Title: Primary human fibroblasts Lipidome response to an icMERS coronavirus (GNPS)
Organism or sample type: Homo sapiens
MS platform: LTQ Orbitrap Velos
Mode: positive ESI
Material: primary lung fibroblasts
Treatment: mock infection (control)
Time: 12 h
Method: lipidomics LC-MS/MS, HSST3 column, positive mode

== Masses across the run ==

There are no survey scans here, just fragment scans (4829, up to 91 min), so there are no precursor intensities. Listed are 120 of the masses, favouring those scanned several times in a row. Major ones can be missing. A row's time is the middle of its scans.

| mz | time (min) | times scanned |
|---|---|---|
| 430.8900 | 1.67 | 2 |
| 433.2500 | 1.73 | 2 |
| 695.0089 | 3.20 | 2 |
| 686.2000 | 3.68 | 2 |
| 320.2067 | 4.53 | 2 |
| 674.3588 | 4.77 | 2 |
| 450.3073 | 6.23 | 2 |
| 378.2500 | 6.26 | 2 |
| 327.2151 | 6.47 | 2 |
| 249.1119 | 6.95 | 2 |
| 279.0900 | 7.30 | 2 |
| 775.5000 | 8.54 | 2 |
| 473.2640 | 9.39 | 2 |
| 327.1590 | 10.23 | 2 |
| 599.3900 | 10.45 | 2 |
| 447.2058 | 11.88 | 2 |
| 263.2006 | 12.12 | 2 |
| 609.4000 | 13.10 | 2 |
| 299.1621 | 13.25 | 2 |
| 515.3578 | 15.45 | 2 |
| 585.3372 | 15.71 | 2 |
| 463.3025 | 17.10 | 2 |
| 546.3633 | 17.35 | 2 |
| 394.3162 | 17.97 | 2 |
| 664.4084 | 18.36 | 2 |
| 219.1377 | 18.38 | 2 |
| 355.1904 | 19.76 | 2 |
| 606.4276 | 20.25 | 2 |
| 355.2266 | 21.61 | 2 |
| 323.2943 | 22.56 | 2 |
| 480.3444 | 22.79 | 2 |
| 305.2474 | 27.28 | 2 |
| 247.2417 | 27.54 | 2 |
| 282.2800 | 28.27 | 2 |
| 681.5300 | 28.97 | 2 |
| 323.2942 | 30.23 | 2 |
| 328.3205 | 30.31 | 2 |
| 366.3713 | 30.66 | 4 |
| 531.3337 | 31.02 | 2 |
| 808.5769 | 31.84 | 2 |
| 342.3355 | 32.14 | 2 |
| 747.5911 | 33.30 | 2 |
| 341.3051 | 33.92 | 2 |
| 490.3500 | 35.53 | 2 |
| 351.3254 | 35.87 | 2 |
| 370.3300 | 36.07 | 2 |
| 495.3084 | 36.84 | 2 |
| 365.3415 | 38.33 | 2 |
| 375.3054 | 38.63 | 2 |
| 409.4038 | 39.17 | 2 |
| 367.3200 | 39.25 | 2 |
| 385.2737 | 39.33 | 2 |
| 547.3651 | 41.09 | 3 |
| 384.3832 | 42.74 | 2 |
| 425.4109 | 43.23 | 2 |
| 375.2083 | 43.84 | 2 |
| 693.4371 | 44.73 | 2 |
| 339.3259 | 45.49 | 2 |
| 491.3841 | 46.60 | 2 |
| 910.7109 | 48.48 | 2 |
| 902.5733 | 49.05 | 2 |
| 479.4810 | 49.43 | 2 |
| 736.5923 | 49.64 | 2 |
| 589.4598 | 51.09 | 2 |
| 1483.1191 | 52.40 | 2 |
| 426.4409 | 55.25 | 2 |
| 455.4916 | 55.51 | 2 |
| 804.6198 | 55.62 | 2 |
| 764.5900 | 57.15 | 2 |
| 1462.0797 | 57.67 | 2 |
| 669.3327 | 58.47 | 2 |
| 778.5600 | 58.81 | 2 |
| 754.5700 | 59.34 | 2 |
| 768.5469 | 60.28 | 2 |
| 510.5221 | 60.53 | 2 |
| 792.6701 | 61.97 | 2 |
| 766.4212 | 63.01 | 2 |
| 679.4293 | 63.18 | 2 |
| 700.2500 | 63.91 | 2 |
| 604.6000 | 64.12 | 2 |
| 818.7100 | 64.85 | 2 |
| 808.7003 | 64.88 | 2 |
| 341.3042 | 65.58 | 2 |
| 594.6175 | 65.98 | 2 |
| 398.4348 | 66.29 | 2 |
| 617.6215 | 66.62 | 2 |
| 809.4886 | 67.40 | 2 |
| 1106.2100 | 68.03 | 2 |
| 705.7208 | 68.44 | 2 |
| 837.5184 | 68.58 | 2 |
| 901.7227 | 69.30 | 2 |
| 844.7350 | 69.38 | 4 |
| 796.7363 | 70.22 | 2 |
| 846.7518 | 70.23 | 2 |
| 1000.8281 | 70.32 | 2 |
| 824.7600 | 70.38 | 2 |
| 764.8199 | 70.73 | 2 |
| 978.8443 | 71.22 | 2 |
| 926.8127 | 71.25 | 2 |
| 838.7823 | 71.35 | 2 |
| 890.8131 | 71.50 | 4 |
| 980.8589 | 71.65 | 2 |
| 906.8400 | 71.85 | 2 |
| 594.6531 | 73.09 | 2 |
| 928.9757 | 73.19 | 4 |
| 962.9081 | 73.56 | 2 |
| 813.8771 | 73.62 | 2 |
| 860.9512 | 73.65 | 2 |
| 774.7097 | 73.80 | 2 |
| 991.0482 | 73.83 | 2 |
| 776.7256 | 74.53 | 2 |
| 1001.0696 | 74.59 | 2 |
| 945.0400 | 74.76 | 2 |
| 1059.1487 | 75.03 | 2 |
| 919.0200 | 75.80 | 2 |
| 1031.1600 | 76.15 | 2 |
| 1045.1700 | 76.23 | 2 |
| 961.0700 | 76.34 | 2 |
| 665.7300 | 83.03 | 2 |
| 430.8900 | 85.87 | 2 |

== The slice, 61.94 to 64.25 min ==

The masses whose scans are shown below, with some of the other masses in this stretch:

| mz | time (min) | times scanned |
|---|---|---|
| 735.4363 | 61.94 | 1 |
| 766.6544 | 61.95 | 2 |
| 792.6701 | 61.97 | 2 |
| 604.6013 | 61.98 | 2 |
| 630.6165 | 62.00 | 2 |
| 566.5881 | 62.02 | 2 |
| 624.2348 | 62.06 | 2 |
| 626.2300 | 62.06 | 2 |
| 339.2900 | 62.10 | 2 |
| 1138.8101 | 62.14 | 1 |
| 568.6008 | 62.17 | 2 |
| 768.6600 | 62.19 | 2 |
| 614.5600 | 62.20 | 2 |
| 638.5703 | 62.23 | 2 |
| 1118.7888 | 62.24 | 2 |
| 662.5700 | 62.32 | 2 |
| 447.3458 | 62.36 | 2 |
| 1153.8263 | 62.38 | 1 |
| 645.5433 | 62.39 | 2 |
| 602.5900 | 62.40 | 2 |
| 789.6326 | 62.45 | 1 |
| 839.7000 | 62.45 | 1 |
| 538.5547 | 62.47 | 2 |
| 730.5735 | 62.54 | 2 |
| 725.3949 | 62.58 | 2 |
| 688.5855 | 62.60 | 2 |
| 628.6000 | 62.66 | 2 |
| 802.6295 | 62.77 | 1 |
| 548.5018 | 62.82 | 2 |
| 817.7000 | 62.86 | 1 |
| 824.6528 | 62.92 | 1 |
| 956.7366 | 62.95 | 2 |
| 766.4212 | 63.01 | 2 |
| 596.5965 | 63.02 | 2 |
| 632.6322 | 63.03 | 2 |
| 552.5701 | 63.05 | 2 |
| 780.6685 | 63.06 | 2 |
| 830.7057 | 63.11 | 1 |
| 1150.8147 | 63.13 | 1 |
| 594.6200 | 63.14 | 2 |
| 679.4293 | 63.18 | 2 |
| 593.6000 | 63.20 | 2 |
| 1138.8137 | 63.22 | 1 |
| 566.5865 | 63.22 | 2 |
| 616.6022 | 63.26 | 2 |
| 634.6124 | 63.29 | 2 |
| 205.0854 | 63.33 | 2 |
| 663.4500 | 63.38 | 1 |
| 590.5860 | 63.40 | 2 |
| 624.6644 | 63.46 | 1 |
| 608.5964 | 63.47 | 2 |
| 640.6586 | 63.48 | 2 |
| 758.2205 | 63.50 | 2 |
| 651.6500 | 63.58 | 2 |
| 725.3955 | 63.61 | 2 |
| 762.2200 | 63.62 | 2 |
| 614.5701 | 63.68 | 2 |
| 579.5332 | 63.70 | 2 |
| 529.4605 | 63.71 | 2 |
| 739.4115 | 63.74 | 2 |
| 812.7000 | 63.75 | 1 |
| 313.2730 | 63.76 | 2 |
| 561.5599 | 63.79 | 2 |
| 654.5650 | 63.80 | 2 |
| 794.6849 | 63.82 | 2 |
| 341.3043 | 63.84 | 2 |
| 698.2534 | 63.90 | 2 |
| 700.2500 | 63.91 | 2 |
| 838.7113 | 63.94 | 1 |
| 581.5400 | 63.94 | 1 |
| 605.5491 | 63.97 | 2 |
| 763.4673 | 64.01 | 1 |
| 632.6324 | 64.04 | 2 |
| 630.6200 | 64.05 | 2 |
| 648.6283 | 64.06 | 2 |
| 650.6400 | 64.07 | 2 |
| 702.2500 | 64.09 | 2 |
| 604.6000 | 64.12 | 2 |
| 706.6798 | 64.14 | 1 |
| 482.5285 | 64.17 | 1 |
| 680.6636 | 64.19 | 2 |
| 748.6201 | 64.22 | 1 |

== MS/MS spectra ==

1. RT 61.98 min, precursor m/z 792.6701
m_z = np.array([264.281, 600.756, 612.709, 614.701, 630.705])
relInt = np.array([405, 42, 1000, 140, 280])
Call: Composition C48H90NO7+; not identified further. A better scan would help confirm this. Much of the strong signal is not assigned to this ion.

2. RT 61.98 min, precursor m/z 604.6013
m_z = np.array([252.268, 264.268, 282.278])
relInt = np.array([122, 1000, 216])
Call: Fragments are those of a ceramide. Mass fits Cer 18:1;O2/22:0, C40H79NO3, as [M+H-H2O]+.
Fragment ions:
  282.278 C18H36NO+
  264.268 C18H34N+
  252.268 C17H34N+

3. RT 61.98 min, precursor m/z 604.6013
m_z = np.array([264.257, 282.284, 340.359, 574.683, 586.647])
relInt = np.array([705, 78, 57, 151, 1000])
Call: Composition C40H78NO2+; not identified further. A better scan would help confirm this. Much of the strong signal is not assigned to this ion.

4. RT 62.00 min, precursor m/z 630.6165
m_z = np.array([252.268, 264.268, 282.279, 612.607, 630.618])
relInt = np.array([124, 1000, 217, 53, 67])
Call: Cer 18:1;O2/24:1, C42H81NO3, [M+H-H2O]+; ceramide by its class-specific fragments.
Fragment ions:
  630.618 precursor
  612.607 C42H78NO+ loss of H2O
  282.279 C18H36NO+
  264.268 C18H34N+
  252.268 C17H34N+

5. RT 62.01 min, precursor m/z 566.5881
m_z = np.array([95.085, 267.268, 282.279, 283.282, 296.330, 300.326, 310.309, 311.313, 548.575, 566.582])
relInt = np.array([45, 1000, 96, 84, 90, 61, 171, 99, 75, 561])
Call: Formula candidates: C37H76NO2+, score 0.83. Top candidate: [M+H]+ of C37H75NO2. If C37H76NO2+: assigned ions: 548.575 C37H74NO+, 310.309 C20H40NO+, 300.326 C19H42NO+, 296.330 C20H42N+, 282.279 C18H36NO+, 267.268 C18H35O+, 95.085 C7H11+.

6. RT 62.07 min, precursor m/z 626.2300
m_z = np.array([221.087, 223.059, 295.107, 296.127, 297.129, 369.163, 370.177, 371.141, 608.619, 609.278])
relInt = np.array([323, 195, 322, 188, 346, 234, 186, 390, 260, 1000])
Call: Reads as siloxane background ion. A better scan would help confirm this.

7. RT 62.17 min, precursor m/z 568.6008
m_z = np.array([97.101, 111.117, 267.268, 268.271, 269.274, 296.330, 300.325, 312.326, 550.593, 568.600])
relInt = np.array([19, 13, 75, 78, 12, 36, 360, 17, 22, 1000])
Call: Formula only (level 4): C37H77NO2, [M+H]+.
Fragment ions:
  568.600 precursor
  550.593 C37H76NO+ loss of H2O
  312.326 C20H42NO+
  300.325 C19H42NO+
  296.330 C20H42N+
  267.268 C18H35O+
  97.101 C7H13+

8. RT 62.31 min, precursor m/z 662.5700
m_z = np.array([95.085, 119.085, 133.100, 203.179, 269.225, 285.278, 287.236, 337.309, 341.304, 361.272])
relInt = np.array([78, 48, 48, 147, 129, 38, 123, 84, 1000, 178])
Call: diacylglycerol; DG 18:0_20:4; C41H72O5; [M+NH4]+.
Fragment ions:
  361.272 C23H37O3+
  341.304 C21H41O3+
  337.309 C22H41O2+
  287.236 C20H31O+
  269.225 C20H29+
  203.179 C15H23+
  133.100 C10H13+
  119.085 C9H11+
  95.085 C7H11+

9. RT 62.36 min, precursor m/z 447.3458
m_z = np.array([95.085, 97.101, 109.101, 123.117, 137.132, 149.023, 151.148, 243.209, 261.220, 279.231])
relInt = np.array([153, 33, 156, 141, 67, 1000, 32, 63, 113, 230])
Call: Ion C28H47O4+, likely [M+H]+ of C28H46O4; structure open.
Chance of each structure for C28H46O4 [M+H]+:
  Didecyl phthalate, CCCCCCCCCCOC(=O)c1ccccc1C(=O)OCCCCCCCCCC 5%
  bis(2-propylheptyl) benzene-1,2-dicarboxylate, CCCCCC(CCC)COC(=O)c1ccccc1C(=O)OCC(CCC)CCCCC 4%
  2-(18-methylnonadecoxycarbonyl)benzoic acid, CC(C)CCCCCCCCCCCCCCCCCOC(=O)c1ccccc1C(=O)O 3%
  not listed 88%
Fragment ions:
  279.231 C18H31O2+
  261.220 C18H29O+
  243.209 C18H27+
  149.023 C8H5O3+
  137.132 C10H17+
  123.117 C9H15+
  109.101 C8H13+
  95.085 C7H11+

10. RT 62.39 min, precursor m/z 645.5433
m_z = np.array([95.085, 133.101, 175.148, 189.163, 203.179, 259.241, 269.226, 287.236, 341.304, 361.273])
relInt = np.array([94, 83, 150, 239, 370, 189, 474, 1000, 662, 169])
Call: Appears at about the same time as scan 8, and together they fit one molecule, C41H72O5, as [M+NH4]+ there and [M+H]+ here. So this ion is probably C41H73O5+.
Fragment ions:
  361.273 C23H37O3+
  341.304 C21H41O3+
  287.236 C20H31O+
  269.226 C20H29+
  259.241 C19H31+
  203.179 C15H23+
  189.163 C14H21+
  175.148 C13H19+
  133.101 C10H13+
  95.085 C7H11+

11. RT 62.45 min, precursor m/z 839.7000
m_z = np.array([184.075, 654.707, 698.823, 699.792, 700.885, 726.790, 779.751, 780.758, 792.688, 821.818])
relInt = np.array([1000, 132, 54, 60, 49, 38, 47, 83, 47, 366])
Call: Best ion formula, uncertain: C49H96N2O6P+.
Fragment ions:
  184.075 C12H10NO+

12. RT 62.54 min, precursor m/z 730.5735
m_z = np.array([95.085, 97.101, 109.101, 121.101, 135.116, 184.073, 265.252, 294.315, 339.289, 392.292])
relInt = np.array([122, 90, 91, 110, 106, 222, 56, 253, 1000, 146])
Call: Composition C41H81NO7P+; not identified further. Likely class: Glycerophospholipids.
Fragment ions:
  339.289 C21H39O3+
  294.315 C20H40N+
  265.252 C18H33O+
  184.073 C5H15NO4P+
  135.116 C10H15+
  121.101 C9H13+
  109.101 C8H13+
  97.101 C7H13+
  95.085 C7H11+

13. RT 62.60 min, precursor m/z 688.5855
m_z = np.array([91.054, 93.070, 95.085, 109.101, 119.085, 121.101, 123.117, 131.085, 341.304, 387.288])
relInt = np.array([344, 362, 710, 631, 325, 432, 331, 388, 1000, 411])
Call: Ion C43H78NO5+, likely [M+NH4]+ of C43H74O5; structure open. Likely class: Glycerolipids.
Fragment ions:
  387.288 C25H39O3+
  341.304 C21H41O3+
  131.085 C10H11+
  123.117 C9H15+
  121.101 C9H13+
  119.085 C9H11+
  109.101 C8H13+
  95.085 C7H11+
  93.070 C7H9+
  91.054 C7H7+

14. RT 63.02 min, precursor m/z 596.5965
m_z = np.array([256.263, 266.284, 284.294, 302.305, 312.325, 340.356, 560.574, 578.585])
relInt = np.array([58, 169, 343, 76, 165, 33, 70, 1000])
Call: Ion C38H78NO3+, likely [M+H]+ of C38H77NO3; structure open. Likely class: Sphingolipids.
Fragment ions:
  578.585 C38H76NO2+ loss of H2O
  560.574 C38H74NO+ loss of 2 H2O
  312.325 C20H42NO+
  302.305 C18H40NO2+
  284.294 C18H38NO+
  266.284 C18H36N+
  256.263 C16H34NO+

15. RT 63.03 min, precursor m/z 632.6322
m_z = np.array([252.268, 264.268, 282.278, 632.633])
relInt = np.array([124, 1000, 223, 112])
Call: Level 3: Cer 18:1;O2/24:0 | C42H83NO3 | [M+H-H2O]+. Double-bond positions are not determined.
Fragment ions:
  632.633 precursor
  282.278 C18H36NO+
  264.268 C18H34N+
  252.268 C17H34N+

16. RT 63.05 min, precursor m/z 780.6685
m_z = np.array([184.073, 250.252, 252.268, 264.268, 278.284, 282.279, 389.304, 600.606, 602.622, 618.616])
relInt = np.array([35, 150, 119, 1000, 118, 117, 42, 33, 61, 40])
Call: Ion C47H90NO7+, likely [M+H-H2O]+ of C47H91NO8; structure open. Likely class: Sphingolipids.
Fragment ions:
  602.622 C41H80NO+
  389.304 C25H41O3+
  282.279 C18H36NO+
  278.284 C19H36N+
  264.268 C18H34N+
  252.268 C17H34N+
  250.252 C17H32N+

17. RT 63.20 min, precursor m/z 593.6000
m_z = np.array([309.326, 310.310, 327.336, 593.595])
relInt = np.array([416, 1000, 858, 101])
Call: [M+H]+ of C38H76N2O2; a weak lead is CCCCCCCCCCCCCCCCCC(=O)NCCNC(=O)CCCCCCCCCCCCCCCCC or something close to it. Likely class: Fatty Acyls.
Chance of each structure for C38H76N2O2 [M+H]+:
  CCCCCCCCCCCCCCCCCC(=O)NCCNC(=O)CCCCCCCCCCCCCCCCC 44%
  not listed 56%
Fragment ions:
  593.595 precursor
  327.336 C20H43N2O+
  310.310 C20H40NO+
  309.326 C20H41N2+

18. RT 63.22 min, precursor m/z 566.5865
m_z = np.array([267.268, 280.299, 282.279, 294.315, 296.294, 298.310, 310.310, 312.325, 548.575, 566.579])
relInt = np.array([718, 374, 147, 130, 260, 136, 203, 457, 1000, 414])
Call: Ion C37H76NO2+, likely [M+H]+ of C37H75NO2; structure open.
Fragment ions:
  566.579 precursor
  548.575 C37H74NO+ loss of H2O
  312.325 C20H42NO+
  310.310 C20H40NO+
  298.310 C19H40NO+
  296.294 C19H38NO+
  294.315 C20H40N+
  282.279 C18H36NO+
  280.299 C19H38N+
  267.268 C18H35O+

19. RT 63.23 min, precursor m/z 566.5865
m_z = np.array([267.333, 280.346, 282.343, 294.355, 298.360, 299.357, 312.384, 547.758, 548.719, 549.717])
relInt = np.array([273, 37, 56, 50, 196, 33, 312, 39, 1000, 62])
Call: Composition C37H76NO2+; not identified further. A better scan would help confirm this.

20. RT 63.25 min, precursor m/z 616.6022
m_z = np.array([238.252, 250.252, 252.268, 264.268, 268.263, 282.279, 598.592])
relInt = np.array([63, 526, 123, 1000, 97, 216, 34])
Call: Composition C41H78NO2+; not identified further. Likely class: Sphingolipids.
Fragment ions:
  282.279 C18H36NO+
  268.263 C17H34NO+
  264.268 C18H34N+
  252.268 C17H34N+
  250.252 C17H32N+
  238.252 C16H32N+

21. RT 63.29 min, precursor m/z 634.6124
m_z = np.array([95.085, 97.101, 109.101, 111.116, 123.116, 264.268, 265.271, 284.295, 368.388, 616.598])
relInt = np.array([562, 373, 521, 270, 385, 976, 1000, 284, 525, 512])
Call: ceramide; Cer 18:1;O2/23:1; C41H79NO3; [M+H]+.
Fragment ions:
  616.598 C41H78NO2+ loss of H2O
  368.388 C24H50NO+
  284.295 C18H38NO+
  264.268 C18H34N+
  123.116 C9H15+
  111.116 C8H15+
  109.101 C8H13+
  97.101 C7H13+
  95.085 C7H11+

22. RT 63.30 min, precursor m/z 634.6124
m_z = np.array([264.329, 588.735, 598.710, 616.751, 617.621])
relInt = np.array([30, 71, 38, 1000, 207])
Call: Composition C41H80NO3+; not identified further. A better scan would help confirm this. Much of the strong signal is not assigned to this ion.

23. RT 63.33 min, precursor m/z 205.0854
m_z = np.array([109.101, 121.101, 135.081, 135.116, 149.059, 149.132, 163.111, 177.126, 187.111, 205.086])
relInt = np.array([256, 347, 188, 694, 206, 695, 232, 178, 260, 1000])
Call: Composition C12H13O3+; not identified further.

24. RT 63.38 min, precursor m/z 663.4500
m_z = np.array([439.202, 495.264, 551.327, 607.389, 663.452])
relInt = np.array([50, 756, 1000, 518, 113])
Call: [M+H]+ of C42H63O4P; probably Tris(2,4-di-tert-butylphenyl)phosphate, CC(C)(C)c1ccc(OP(=O)(Oc2ccc(C(C)(C)C)cc2C(C)(C)C)Oc2ccc(C(C)(C)C)cc2C(C)(C)C)c(C(C)(C)C)c1 or a near isomer. Likely class: Organic phosphoric acids and derivatives.
Chance of each structure for C42H63O4P [M+H]+:
  Tris(2,4-di-tert-butylphenyl)phosphate, CC(C)(C)c1ccc(OP(=O)(Oc2ccc(C(C)(C)C)cc2C(C)(C)C)Oc2ccc(C(C)(C)C)cc2C(C)(C)C)c(C(C)(C)C)c1 40%
  tris(3,5-ditert-butylphenyl) phosphate, CC(C)(C)c1cc(OP(=O)(Oc2cc(C(C)(C)C)cc(C(C)(C)C)c2)Oc2cc(C(C)(C)C)cc(C(C)(C)C)c2)cc(C(C)(C)C)c1 4%
  not listed 56%
Fragment ions:
  663.452 precursor
  607.389 C38H56O4P+ loss of C4H8
  551.327 C34H48O4P+
  495.264 C30H40O4P+
  439.202 C26H32O4P+

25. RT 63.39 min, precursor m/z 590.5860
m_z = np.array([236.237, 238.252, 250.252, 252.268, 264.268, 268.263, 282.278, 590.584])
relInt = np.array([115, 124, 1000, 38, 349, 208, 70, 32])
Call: [M+H-H2O]+ of Cer 39:1;O2, C39H77NO3 (rule-based lipid annotation).
Fragment ions:
  590.584 precursor
  282.278 C18H36NO+
  268.263 C17H34NO+
  264.268 C18H34N+
  250.252 C17H32N+
  238.252 C16H32N+
  236.237 C16H30N+

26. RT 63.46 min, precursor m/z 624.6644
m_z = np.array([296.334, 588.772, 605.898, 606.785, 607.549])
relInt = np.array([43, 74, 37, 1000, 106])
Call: Best ion formula, uncertain: C41H86NO2+. A better scan would help confirm this.

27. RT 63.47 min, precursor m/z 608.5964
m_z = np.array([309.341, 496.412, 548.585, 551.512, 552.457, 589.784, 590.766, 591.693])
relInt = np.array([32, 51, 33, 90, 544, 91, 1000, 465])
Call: Composition C39H78NO3+; not identified further. A better scan would help confirm this.

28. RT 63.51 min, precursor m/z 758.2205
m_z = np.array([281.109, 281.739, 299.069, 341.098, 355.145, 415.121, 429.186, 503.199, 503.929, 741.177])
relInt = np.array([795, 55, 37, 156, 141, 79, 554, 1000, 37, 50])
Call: Reads as siloxane background ion. A better scan would help confirm this.

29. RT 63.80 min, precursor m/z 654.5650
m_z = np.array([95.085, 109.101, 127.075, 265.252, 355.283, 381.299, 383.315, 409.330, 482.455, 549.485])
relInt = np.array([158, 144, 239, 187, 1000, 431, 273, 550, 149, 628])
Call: Level 3: TG 36:1 | C39H72O6 | [M+NH4]+.
Fragment ions:
  549.485 C35H65O4+
  482.455 C30H60NO3+
  409.330 C25H45O4+
  383.315 C23H43O4+
  381.299 C23H41O4+
  355.283 C21H39O4+
  265.252 C18H33O+
  127.075 C7H11O2+
  109.101 C8H13+
  95.085 C7H11+

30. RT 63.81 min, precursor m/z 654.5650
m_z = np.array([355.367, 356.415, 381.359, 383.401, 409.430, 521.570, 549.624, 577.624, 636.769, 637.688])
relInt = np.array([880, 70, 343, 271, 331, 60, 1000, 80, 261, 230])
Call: Composition C39H76NO6+; not identified further. A better scan would help confirm this. Much of the strong signal is not assigned to this ion.

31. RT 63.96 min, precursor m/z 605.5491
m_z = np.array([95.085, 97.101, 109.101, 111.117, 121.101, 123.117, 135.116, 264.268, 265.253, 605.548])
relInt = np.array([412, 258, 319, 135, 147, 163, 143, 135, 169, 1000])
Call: Ion C39H73O4+, likely [M+H-H2O]+ of C39H74O5; structure open. Likely class: Glycerolipids.
Fragment ions:
  605.548 precursor
  265.253 C18H33O+
  135.116 C10H15+
  123.117 C9H15+
  121.101 C9H13+
  111.117 C8H15+
  109.101 C8H13+
  97.101 C7H13+
  95.085 C7H11+

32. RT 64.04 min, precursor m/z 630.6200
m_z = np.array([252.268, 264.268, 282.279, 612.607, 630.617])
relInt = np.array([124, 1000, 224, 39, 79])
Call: Composition C42H80NO2+; not identified further. Likely class: Sphingolipids.
Fragment ions:
  630.617 precursor
  282.279 C18H36NO+
  264.268 C18H34N+
  252.268 C17H34N+

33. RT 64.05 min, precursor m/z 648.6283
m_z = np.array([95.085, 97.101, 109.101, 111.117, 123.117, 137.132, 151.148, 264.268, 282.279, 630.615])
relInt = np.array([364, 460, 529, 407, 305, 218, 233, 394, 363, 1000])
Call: Level 3: Cer 18:1;O2/24:1 | C42H81NO3 | [M+H]+.
Fragment ions:
  630.615 C42H80NO2+ loss of H2O
  282.279 C18H36NO+
  264.268 C18H34N+
  151.148 C11H19+
  137.132 C10H17+
  123.117 C9H15+
  111.117 C8H15+
  109.101 C8H13+
  97.101 C7H13+
  95.085 C7H11+

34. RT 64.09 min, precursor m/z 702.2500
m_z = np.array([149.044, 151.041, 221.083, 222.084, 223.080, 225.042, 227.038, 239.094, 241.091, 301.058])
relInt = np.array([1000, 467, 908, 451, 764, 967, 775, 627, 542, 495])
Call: No confident match or formula.

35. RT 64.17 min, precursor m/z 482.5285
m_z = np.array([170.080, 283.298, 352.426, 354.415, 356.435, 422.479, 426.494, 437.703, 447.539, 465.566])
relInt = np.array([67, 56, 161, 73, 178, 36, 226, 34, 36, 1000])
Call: Composition C32H68NO+; not identified further. A better scan would help confirm this.

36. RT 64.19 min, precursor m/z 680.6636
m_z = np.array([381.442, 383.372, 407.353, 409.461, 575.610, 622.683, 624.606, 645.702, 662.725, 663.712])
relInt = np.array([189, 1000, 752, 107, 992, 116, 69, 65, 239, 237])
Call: Formula candidates: C42H86N3O3+, score 0.16.

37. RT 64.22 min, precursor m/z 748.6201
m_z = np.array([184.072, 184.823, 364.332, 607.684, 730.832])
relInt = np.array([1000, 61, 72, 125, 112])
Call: Level 3: PC O-34:0 | C42H86NO7P | [M+H]+.
Fragment ions:
  184.072 C5H15NO4P+

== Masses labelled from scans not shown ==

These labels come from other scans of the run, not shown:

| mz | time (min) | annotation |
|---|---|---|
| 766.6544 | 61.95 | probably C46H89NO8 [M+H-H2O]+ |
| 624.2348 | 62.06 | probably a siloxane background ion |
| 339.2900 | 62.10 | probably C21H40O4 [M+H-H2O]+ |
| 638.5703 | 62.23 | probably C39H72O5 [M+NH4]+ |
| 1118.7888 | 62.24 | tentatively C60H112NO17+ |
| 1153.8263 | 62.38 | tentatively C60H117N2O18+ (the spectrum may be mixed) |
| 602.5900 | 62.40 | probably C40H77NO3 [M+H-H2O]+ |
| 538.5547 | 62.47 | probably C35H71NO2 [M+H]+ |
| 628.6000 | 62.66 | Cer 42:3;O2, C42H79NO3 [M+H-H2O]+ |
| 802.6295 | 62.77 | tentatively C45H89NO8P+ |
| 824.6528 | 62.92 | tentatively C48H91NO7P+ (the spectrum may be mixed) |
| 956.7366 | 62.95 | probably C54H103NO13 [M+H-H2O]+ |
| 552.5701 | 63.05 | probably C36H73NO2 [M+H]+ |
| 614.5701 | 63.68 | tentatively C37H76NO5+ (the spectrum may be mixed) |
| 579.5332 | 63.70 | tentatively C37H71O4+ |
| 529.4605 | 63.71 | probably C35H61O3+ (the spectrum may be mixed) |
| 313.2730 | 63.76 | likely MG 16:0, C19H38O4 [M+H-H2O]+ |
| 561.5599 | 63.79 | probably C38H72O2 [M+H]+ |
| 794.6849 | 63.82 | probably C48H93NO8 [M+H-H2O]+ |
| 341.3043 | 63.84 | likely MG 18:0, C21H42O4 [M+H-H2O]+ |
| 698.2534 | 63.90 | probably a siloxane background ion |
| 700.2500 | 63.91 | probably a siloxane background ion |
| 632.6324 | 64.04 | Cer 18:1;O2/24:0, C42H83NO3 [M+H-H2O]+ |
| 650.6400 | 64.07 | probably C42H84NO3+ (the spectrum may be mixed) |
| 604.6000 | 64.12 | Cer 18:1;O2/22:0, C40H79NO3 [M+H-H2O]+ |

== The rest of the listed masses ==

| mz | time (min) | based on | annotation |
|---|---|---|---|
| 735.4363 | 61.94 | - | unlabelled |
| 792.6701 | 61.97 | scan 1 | probably C48H90NO7+ (the spectrum may be mixed) |
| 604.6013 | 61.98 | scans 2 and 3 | Cer 18:1;O2/22:0, C40H79NO3 [M+H-H2O]+ |
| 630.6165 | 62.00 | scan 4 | Cer 18:1;O2/24:1, C42H81NO3 [M+H-H2O]+ |
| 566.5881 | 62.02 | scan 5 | unlabelled |
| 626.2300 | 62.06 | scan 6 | probably a siloxane background ion |
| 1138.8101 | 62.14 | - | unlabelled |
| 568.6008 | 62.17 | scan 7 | probably C37H77NO2 [M+H]+ |
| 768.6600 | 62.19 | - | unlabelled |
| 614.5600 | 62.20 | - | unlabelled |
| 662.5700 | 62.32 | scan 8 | DG 18:0_20:4, C41H72O5 [M+NH4]+ |
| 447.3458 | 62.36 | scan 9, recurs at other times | probably C28H46O4 [M+H]+ (perhaps background, or a peak's tail) |
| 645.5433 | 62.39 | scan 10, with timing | probably [M+H]+ of the molecule that gives 662.5700 (DG 18:0_20:4) |
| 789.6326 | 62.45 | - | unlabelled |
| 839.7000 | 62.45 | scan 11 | tentatively C49H96N2O6P+ |
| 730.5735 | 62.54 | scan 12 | C41H81NO7P+ |
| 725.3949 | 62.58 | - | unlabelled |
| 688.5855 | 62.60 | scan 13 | probably C43H74O5 [M+NH4]+ |
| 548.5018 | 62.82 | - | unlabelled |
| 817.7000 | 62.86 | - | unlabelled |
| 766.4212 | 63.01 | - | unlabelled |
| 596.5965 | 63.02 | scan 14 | probably C38H77NO3 [M+H]+ |
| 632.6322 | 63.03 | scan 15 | Cer 18:1;O2/24:0, C42H83NO3 [M+H-H2O]+ |
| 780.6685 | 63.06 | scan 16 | probably C47H91NO8 [M+H-H2O]+ |
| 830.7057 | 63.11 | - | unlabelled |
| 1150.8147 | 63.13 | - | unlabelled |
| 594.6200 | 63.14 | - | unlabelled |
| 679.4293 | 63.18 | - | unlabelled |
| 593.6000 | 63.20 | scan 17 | tentatively CCCCCCCCCCCCCCCCCC(=O)NCCNC(=O)CCCCCCCCCCCCCCCCC or an isomer, C38H76N2O2 [M+H]+, usually a lab contaminant |
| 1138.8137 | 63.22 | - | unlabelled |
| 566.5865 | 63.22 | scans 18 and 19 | probably C37H75NO2 [M+H]+ |
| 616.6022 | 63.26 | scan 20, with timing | probably [M+H-H2O]+ of the molecule that gives 634.6124 (Cer 18:1;O2/23:1) |
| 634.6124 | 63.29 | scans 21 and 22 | Cer 18:1;O2/23:1, C41H79NO3 [M+H]+ |
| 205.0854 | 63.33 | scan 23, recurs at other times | probably C12H13O3+ (perhaps background, or a peak's tail) |
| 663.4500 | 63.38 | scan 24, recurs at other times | likely Tris(2,4-di-tert-butylphenyl)phosphate or an isomer, C42H63O4P [M+H]+, usually a lab contaminant (perhaps background, or a peak's tail) |
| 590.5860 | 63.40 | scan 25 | Cer 39:1;O2, C39H77NO3 [M+H-H2O]+ |
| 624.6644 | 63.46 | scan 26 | tentatively C41H86NO2+ |
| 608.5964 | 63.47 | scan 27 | probably C39H78NO3+ |
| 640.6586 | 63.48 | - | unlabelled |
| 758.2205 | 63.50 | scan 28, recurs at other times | probably a siloxane background ion (perhaps background, or a peak's tail) |
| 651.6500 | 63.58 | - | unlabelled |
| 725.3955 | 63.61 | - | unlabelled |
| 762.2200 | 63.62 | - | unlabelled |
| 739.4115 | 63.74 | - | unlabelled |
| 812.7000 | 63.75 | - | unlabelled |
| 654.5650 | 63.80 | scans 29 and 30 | TG 36:1, C39H72O6 [M+NH4]+ |
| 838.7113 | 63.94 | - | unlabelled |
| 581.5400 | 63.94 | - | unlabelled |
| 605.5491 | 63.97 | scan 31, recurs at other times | probably C39H74O5 [M+H-H2O]+ (perhaps background, or a peak's tail) |
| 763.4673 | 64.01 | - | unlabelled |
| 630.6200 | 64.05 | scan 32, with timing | probably [M+H-H2O]+ of the molecule that gives 648.6283 (Cer 18:1;O2/24:1) |
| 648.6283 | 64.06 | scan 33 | Cer 18:1;O2/24:1, C42H81NO3 [M+H]+ |
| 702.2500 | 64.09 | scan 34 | unlabelled |
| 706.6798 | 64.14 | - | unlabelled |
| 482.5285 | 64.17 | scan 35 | probably C32H68NO+ |
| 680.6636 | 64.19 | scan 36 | unlabelled |
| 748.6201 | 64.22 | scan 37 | PC O-34:0, C42H86NO7P [M+H]+ |

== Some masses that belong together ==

- At 62.32 min, 2 masses probably come from one molecule, DG 18:0_20:4 (C41H72O5): 662.5700 [M+NH4]+ and 645.5433 [M+H]+.
- At 63.29 min, 2 masses probably come from one molecule, Cer 18:1;O2/23:1 (C41H79NO3): 634.6124 [M+H]+ and 616.6022 [M+H-H2O]+.
- At 64.06 min, 2 masses probably come from one molecule, Cer 18:1;O2/24:1 (C42H81NO3): 648.6283 [M+H]+ and 630.6200 [M+H-H2O]+.